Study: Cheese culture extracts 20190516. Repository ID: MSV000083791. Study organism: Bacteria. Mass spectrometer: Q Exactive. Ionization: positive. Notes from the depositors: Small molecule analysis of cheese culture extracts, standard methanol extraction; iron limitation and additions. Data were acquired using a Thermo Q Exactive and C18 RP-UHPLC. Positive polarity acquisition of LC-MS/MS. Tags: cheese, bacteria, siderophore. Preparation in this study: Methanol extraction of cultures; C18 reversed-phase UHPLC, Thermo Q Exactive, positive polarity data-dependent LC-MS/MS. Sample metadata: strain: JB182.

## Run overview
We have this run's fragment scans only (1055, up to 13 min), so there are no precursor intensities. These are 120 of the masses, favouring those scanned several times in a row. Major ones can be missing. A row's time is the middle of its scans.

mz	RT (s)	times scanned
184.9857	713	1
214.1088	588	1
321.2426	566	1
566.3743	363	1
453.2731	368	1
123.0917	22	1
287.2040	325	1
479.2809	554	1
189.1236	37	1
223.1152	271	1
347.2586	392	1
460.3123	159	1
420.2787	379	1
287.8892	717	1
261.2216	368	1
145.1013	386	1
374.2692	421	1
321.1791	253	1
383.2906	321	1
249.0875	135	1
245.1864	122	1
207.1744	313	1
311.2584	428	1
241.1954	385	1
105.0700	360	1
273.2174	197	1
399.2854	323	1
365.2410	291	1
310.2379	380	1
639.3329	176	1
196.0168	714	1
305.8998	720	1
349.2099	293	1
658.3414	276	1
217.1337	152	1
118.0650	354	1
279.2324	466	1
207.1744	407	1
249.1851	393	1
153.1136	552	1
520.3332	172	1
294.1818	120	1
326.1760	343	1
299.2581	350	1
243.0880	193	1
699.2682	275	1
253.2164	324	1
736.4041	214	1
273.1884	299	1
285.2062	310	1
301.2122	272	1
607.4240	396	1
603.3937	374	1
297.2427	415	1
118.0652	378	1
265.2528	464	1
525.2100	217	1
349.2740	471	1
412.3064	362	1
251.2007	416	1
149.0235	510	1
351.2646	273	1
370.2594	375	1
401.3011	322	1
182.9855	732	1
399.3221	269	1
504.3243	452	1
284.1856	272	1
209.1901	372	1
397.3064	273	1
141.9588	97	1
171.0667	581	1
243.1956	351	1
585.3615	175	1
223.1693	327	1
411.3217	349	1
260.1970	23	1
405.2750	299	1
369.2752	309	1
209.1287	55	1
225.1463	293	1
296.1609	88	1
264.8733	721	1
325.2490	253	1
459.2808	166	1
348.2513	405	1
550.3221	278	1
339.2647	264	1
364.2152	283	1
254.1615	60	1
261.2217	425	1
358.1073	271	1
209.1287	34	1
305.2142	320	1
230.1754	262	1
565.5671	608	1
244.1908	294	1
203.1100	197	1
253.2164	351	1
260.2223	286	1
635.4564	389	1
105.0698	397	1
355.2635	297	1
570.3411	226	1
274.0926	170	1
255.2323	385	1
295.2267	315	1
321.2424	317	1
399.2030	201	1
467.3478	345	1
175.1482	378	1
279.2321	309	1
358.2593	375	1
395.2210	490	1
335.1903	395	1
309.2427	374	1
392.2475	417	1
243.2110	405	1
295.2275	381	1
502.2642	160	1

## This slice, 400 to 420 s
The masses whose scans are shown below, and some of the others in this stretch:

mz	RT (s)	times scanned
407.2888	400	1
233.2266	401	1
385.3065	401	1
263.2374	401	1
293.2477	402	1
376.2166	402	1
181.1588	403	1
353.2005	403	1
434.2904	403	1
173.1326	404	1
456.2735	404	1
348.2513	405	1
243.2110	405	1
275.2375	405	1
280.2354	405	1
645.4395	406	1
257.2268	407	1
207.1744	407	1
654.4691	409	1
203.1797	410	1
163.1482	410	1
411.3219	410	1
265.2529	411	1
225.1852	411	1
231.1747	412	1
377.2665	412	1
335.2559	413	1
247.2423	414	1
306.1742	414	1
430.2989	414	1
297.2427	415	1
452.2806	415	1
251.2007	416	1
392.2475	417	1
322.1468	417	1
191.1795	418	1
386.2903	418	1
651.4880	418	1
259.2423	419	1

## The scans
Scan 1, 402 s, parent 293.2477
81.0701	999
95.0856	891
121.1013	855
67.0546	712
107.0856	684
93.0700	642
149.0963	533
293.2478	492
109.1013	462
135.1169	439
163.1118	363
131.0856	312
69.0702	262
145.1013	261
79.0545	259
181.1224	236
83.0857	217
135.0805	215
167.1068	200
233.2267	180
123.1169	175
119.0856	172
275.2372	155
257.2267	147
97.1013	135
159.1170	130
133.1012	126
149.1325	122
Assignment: A weak lead: FA 18:3 methyl ester, C19H32O2, [M+H]+. Estimated probability 0.56.
Annotated peaks:
  67.0546 C5H7+
  69.0702 C5H9+
  79.0545 C6H7+
  81.0701 C6H9+
  83.0857 C6H11+
  93.0700 C7H9+
  95.0856 C7H11+
  97.1013 C7H13+
  107.0856 C8H11+
  109.1013 C8H13+
  119.0856 C9H11+
  121.1013 C9H13+
  123.1169 C9H15+
  131.0856 C10H11+
  133.1012 C10H13+
  135.0805 C9H11O+
  135.1169 C10H15+
  145.1013 C11H13+
  149.0963 C10H13O+
  149.1325 C11H17+
  159.1170 C12H15+
  163.1118 C11H15O+
  167.1068 C10H15O2+
  181.1224 C11H17O2+
  233.2267 C17H29+ (C2H4O2 lost)
  257.2267 C19H29+ (2 H2O lost)
  275.2372 C19H31O+ (H2O lost)
  293.2478 precursor

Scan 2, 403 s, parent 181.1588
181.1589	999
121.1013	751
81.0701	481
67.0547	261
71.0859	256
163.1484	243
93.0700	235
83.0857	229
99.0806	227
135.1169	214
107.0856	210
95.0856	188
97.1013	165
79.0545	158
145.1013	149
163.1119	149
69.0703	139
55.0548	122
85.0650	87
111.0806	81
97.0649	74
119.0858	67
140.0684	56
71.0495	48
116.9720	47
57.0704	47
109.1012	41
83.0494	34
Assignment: Composition C12H21O+; not identified further. Estimated probability 1.00.
Annotated peaks:
  55.0548 C4H7+
  57.0704 C4H9+
  67.0547 C5H7+
  69.0703 C5H9+
  71.0495 C4H7O+
  71.0859 C5H11+
  79.0545 C6H7+
  81.0701 C6H9+
  83.0494 C5H7O+ (C7H14 lost)
  83.0857 C6H11+ (C6H10O lost)
  85.0650 C5H9O+ (C7H12 lost)
  93.0700 C7H9+ (C5H12O lost)
  95.0856 C7H11+ (C5H10O lost)
  97.0649 C6H9O+ (C6H12 lost)
  97.1013 C7H13+ (C5H8O lost)
  99.0806 C6H11O+ (C6H10 lost)
  107.0856 C8H11+ (C4H10O lost)
  109.1012 C8H13+ (C4H8O lost)
  111.0806 C7H11O+ (C5H10 lost)
  119.0858 C9H11+
  121.1013 C9H13+ (C3H8O lost)
  135.1169 C10H15+ (C2H6O lost)
  163.1484 C12H19+ (H2O lost)
  181.1589 precursor

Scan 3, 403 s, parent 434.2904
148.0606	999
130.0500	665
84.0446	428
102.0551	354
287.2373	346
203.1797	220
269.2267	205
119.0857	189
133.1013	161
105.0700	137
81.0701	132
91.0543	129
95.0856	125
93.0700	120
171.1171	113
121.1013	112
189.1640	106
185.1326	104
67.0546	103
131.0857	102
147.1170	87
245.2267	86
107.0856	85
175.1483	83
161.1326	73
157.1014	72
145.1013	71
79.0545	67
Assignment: Probably FA 20:4 amide of glutamic acid, C25H39NO5, as [M+H]+. Estimated probability 0.79.
Annotated peaks:
  67.0546 C5H7+
  79.0545 C6H7+
  81.0701 C6H9+
  84.0446 C4H6NO+
  91.0543 C7H7+
  93.0700 C7H9+
  95.0856 C7H11+
  102.0551 C4H8NO2+
  105.0700 C8H9+
  107.0856 C8H11+
  119.0857 C9H11+
  121.1013 C9H13+
  130.0500 C5H8NO3+
  131.0857 C10H11+
  133.1013 C10H13+
  145.1013 C11H13+
  147.1170 C11H15+
  148.0606 C5H10NO4+
  157.1014 C12H13+
  161.1326 C12H17+
  171.1171 C13H15+
  175.1483 C13H19+
  185.1326 C14H17+
  189.1640 C14H21+
  203.1797 C15H23+
  245.2267 C18H29+
  269.2267 C20H29+
  287.2373 C20H31O+

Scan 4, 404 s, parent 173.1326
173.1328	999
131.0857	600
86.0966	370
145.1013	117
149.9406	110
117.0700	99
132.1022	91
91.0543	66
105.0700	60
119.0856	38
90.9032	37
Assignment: Precursor loses C2H4 to 145.1013, C3H6 to 131.0857, C4H8 to 117.0700, C5H8 to 105.0700. Fragments with one fitting formula: 145.1013 C11H13+, 131.0857 C10H11+, 119.0856 C9H11+, 117.0700 C9H9+, 105.0700 C8H9+, 91.0543 C7H7+. No formula scored well. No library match.

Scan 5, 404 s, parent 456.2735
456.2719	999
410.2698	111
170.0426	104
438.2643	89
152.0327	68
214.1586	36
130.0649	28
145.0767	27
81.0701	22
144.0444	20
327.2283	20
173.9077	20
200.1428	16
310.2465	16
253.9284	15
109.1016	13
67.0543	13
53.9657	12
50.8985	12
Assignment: Appears at about the same time as scan 3, and together they fit one molecule, C25H39NO5, as [M+H]+ there and [M+Na]+ here. The ion is then C25H39NNaO5+.

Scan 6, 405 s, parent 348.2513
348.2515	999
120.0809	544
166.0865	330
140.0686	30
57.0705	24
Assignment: Fragments with one fitting formula: 120.0809 C8H10N+. No formula scored well. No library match.

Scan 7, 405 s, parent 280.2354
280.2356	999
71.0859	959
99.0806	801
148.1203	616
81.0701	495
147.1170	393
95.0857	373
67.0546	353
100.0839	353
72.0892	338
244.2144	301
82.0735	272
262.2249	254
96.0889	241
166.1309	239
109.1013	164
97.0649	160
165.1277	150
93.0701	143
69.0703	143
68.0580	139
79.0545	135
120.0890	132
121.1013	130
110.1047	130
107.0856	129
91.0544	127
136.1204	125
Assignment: Composition C18H31O2+; not identified further. Estimated probability 0.97. Likely class: Fatty Acyls. The selected precursor is its M+1 isotope peak.

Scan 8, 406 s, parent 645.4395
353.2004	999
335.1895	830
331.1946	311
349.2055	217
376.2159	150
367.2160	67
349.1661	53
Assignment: Formula candidates: C37H62N2O5P+, score 0.11. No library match.

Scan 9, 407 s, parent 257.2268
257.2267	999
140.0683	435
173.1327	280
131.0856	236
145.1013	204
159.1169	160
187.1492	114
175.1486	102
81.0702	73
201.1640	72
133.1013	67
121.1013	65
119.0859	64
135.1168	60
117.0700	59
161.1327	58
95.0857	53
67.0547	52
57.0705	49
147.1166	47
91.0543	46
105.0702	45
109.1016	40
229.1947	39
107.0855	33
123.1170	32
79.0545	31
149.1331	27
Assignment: Comes out with scan 1, and together they fit one molecule, C19H32O2, as [M+H]+ there and [M+H-2H2O]+ here. So this ion is probably C19H29+.
Annotated peaks:
  57.0705 C4H9+
  67.0547 C5H7+
  79.0545 C6H7+
  81.0702 C6H9+
  91.0543 C7H7+
  95.0857 C7H11+
  105.0702 C8H9+
  107.0855 C8H11+
  109.1016 C8H13+
  117.0700 C9H9+
  119.0859 C9H11+
  121.1013 C9H13+
  123.1170 C9H15+
  131.0856 C10H11+
  133.1013 C10H13+
  135.1168 C10H15+
  145.1013 C11H13+
  147.1166 C11H15+
  149.1331 C11H17+
  159.1169 C12H15+ (C7H14 lost)
  161.1327 C12H17+ (C7H12 lost)
  173.1327 C13H17+ (C6H12 lost)
  175.1486 C13H19+ (C6H10 lost)
  187.1492 C14H19+ (C5H10 lost)
  201.1640 C15H21+ (C4H8 lost)
  229.1947 C17H25+ (C2H4 lost)
  257.2267 precursor

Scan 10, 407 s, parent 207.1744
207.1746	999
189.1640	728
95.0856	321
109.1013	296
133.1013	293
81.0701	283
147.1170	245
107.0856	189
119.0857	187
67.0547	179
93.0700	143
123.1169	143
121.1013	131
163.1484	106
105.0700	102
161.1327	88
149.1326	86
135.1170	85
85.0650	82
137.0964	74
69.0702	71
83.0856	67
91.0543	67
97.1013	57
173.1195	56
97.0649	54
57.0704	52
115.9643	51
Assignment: Composition C14H23O+; not identified further. Estimated probability 1.00.
Annotated peaks:
  57.0704 C4H9+
  67.0547 C5H7+
  69.0702 C5H9+
  81.0701 C6H9+
  83.0856 C6H11+
  85.0650 C5H9O+
  91.0543 C7H7+
  93.0700 C7H9+
  95.0856 C7H11+
  97.0649 C6H9O+
  97.1013 C7H13+
  105.0700 C8H9+
  107.0856 C8H11+
  109.1013 C8H13+ (C6H10O lost)
  119.0857 C9H11+ (C5H12O lost)
  121.1013 C9H13+ (C5H10O lost)
  123.1169 C9H15+ (C5H8O lost)
  133.1013 C10H13+ (C4H10O lost)
  135.1170 C10H15+ (C4H8O lost)
  137.0964 C9H13O+ (C5H10 lost)
  147.1170 C11H15+ (C3H8O lost)
  149.1326 C11H17+ (C3H6O lost)
  161.1327 C12H17+ (C2H6O lost)
  163.1484 C12H19+ (C2H4O lost)
  189.1640 C14H21+ (H2O lost)
  207.1746 precursor

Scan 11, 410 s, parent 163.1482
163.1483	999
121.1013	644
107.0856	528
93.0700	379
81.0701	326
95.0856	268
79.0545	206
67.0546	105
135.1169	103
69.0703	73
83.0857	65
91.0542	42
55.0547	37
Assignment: Composition C12H19+; not identified further. Estimated probability 0.99.
Annotated peaks:
  55.0547 C4H7+
  67.0546 C5H7+ (C7H12 lost)
  69.0703 C5H9+ (C7H10 lost)
  79.0545 C6H7+ (C6H12 lost)
  81.0701 C6H9+ (C6H10 lost)
  83.0857 C6H11+ (C6H8 lost)
  91.0542 C7H7+ (C5H12 lost)
  93.0700 C7H9+ (C5H10 lost)
  95.0856 C7H11+ (C5H8 lost)
  107.0856 C8H11+ (C4H8 lost)
  121.1013 C9H13+ (C3H6 lost)
  135.1169 C10H15+ (C2H4 lost)
  163.1483 precursor

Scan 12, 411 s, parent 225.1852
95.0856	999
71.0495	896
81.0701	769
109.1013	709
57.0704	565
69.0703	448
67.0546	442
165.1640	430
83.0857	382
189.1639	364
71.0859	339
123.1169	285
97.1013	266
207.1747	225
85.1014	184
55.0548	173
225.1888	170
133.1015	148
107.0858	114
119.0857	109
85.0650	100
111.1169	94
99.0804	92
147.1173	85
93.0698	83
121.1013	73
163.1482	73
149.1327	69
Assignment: Composition C14H25O2+; not identified further. Estimated probability 1.00.
Annotated peaks:
  55.0548 C4H7+
  57.0704 C4H9+
  67.0546 C5H7+
  69.0703 C5H9+
  71.0495 C4H7O+
  71.0859 C5H11+
  81.0701 C6H9+
  83.0857 C6H11+
  85.0650 C5H9O+
  85.1014 C6H13+
  93.0698 C7H9+
  95.0856 C7H11+
  97.1013 C7H13+
  99.0804 C6H11O+
  107.0858 C8H11+
  109.1013 C8H13+
  111.1169 C8H15+
  119.0857 C9H11+
  121.1013 C9H13+
  123.1169 C9H15+
  147.1173 C11H15+
  149.1327 C11H17+ (C3H8O2 lost)
  163.1482 C12H19+ (C2H6O2 lost)
  165.1640 C12H21+ (C2H4O2 lost)
  189.1639 C14H21+ (2 H2O lost)
  207.1747 C14H23O+ (H2O lost)

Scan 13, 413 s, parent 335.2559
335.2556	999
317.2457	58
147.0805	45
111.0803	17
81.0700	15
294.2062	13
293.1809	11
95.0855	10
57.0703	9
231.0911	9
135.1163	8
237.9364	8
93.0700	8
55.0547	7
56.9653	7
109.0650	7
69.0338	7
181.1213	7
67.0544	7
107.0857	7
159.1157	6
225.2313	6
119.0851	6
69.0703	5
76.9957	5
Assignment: Precursor loses H2O to 317.2457. Fragments with one fitting formula: 119.0851 C9H11+, 111.0803 C7H11O+, 109.0650 C7H9O+, 107.0857 C8H11+, 95.0855 C7H11+, 93.0700 C7H9+, 81.0700 C6H9+, 69.0703 C5H9+, 69.0338 C4H5O+, 67.0544 C5H7+, 57.0703 C4H9+, 55.0547 C4H7+. Formula candidates: C19H36NaO3+, score 0.11. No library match.

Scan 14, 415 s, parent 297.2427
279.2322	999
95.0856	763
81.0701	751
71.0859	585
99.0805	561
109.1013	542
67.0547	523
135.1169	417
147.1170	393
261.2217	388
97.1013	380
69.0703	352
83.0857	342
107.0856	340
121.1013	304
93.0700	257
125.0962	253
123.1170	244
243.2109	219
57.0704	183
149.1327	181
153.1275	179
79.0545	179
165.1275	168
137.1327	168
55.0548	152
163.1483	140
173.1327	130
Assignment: Composition C18H33O3+; not identified further. Estimated probability 1.00.
Annotated peaks:
  55.0548 C4H7+
  57.0704 C4H9+
  67.0547 C5H7+
  69.0703 C5H9+
  71.0859 C5H11+
  79.0545 C6H7+
  81.0701 C6H9+
  83.0857 C6H11+
  93.0700 C7H9+
  95.0856 C7H11+
  97.1013 C7H13+
  99.0805 C6H11O+
  107.0856 C8H11+
  109.1013 C8H13+
  121.1013 C9H13+
  123.1170 C9H15+
  125.0962 C8H13O+
  135.1169 C10H15+
  137.1327 C10H17+
  147.1170 C11H15+
  149.1327 C11H17+
  153.1275 C10H17O+
  163.1483 C12H19+
  165.1275 C11H17O+
  243.2109 C18H27+ (3 H2O lost)
  261.2217 C18H29O+ (2 H2O lost)
  279.2322 C18H31O2+ (H2O lost)

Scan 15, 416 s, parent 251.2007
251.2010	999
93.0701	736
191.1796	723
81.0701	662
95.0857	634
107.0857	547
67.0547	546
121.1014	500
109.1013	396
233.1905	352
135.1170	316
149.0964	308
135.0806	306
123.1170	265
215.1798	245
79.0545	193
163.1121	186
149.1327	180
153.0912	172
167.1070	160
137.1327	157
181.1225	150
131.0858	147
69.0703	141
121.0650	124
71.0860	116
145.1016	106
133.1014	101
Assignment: Ion C16H27O2+, likely [M+H]+ of C16H26O2; structure open. Estimated probability 0.70. Likely class: Fatty Acyls.
Annotated peaks:
  67.0547 C5H7+
  69.0703 C5H9+
  71.0860 C5H11+
  79.0545 C6H7+
  81.0701 C6H9+
  93.0701 C7H9+
  95.0857 C7H11+
  107.0857 C8H11+
  109.1013 C8H13+
  121.0650 C8H9O+
  121.1014 C9H13+
  123.1170 C9H15+
  131.0858 C10H11+
  133.1014 C10H13+
  135.0806 C9H11O+
  135.1170 C10H15+
  137.1327 C10H17+
  149.0964 C10H13O+
  149.1327 C11H17+
  153.0912 C9H13O2+ (C7H14 lost)
  163.1121 C11H15O+ (C5H12O lost)
  167.1070 C10H15O2+ (C6H12 lost)
  181.1225 C11H17O2+ (C5H10 lost)
  191.1796 C14H23+ (C2H4O2 lost)
  215.1798 C16H23+ (2 H2O lost)
  233.1905 C16H25O+ (H2O lost)
  251.2010 precursor

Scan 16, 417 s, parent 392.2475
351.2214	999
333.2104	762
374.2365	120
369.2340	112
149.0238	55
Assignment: Precursor loses H2O to 374.2365. Formula candidates: C19H38NO5S+, score 0.37. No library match.

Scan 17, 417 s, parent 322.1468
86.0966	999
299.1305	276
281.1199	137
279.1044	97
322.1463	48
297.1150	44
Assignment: Formula candidates: C17H24NO3S+, score 0.56. The first would be C17H23NO3S as [M+H]+. Under C17H24NO3S+: fragment formulas: 281.1199 C15H21O3S+, 279.1044 C15H19O3S+, 86.0966 C5H12N+. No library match.

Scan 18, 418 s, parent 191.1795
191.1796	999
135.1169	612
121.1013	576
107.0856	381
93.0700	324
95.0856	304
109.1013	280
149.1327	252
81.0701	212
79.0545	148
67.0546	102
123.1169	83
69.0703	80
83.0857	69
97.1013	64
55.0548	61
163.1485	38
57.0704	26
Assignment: Composition C14H23+; not identified further. Estimated probability 1.00.
Annotated peaks:
  55.0548 C4H7+
  57.0704 C4H9+
  67.0546 C5H7+
  69.0703 C5H9+
  79.0545 C6H7+
  81.0701 C6H9+
  83.0857 C6H11+
  93.0700 C7H9+ (C7H14 lost)
  95.0856 C7H11+ (C7H12 lost)
  97.1013 C7H13+ (C7H10 lost)
  107.0856 C8H11+ (C6H12 lost)
  109.1013 C8H13+ (C6H10 lost)
  121.1013 C9H13+ (C5H10 lost)
  123.1169 C9H15+ (C5H8 lost)
  135.1169 C10H15+ (C4H8 lost)
  149.1327 C11H17+ (C3H6 lost)
  163.1485 C12H19+ (C2H4 lost)
  191.1796 precursor

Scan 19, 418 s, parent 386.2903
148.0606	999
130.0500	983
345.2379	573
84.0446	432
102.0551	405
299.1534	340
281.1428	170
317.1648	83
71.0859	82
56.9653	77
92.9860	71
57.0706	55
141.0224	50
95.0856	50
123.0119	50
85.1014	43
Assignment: Likely N-Palmitoyl glutamic acid, CCCCCCCCCCCCCCCC(=O)NC(CCC(=O)O)C(=O)O or a close isomer (C21H39NO5, [M+H]+). Estimated probability 0.87. Likely class: Carboxylic acids and derivatives.
Annotated peaks:
  57.0706 C4H9+
  71.0859 C5H11+
  84.0446 C4H6NO+
  85.1014 C6H13+
  95.0856 C7H11+
  102.0551 C4H8NO2+
  130.0500 C5H8NO3+
  148.0606 C5H10NO4+

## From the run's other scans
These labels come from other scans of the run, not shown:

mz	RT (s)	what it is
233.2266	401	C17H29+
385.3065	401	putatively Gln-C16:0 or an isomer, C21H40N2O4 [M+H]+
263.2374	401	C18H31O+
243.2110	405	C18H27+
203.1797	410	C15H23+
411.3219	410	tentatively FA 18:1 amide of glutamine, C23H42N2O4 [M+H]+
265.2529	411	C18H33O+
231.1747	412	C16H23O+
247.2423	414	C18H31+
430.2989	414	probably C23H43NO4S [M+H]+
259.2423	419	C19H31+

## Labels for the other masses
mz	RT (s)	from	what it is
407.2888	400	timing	probably [M+Na]+ of the molecule that gives 385.3065 (putatively Gln-C16:0 or an isomer)
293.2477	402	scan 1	tentatively FA 18:3 methyl ester, C19H32O2 [M+H]+
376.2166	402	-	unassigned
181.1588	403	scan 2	C12H21O+
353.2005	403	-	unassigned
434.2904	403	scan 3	likely FA 20:4 amide of glutamic acid, C25H39NO5 [M+H]+
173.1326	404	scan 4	unassigned
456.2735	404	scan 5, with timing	probably [M+Na]+ of the molecule that gives 434.2904 (likely FA 20:4 amide of glutamic acid)
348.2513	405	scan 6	unassigned
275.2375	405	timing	probably [M+H-H2O]+ of the molecule that gives 293.2477 (tentatively FA 18:3 methyl ester)
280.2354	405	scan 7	perhaps an isotope peak of C18H31O2+
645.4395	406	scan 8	unassigned
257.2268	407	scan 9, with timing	probably [M+H-2H2O]+ of the molecule that gives 293.2477 (tentatively FA 18:3 methyl ester)
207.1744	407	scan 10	C14H23O+
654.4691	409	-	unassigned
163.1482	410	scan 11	C12H19+
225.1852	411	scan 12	C14H25O2+
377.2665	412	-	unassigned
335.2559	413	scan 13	unassigned
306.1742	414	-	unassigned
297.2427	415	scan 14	C18H33O3+
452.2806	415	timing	probably [M+Na]+ of the molecule that gives 430.2989 (C23H43NO4S)
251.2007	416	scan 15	probably C16H26O2 [M+H]+
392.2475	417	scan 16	unassigned
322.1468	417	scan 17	unassigned
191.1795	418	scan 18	C14H23+
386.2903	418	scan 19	likely N-Palmitoyl glutamic acid or an isomer, C21H39NO5 [M+H]+
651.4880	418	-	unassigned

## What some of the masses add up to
- At 401 s, 2 masses probably come from one molecule, putatively Gln-C16:0 or an isomer (C21H40N2O4): 385.3065 [M+H]+ and 407.2888 [M+Na]+.
- At 402 s, 3 masses probably come from one molecule, tentatively FA 18:3 methyl ester (C19H32O2): 293.2477 [M+H]+, 275.2375 [M+H-H2O]+ and 257.2268 [M+H-2H2O]+.
- At 403 s, 2 masses probably come from one molecule, likely FA 20:4 amide of glutamic acid (C25H39NO5): 434.2904 [M+H]+ and 456.2735 [M+Na]+.
- At 414 s, 2 masses probably come from one molecule, C23H43NO4S: 430.2989 [M+H]+ and 452.2806 [M+Na]+.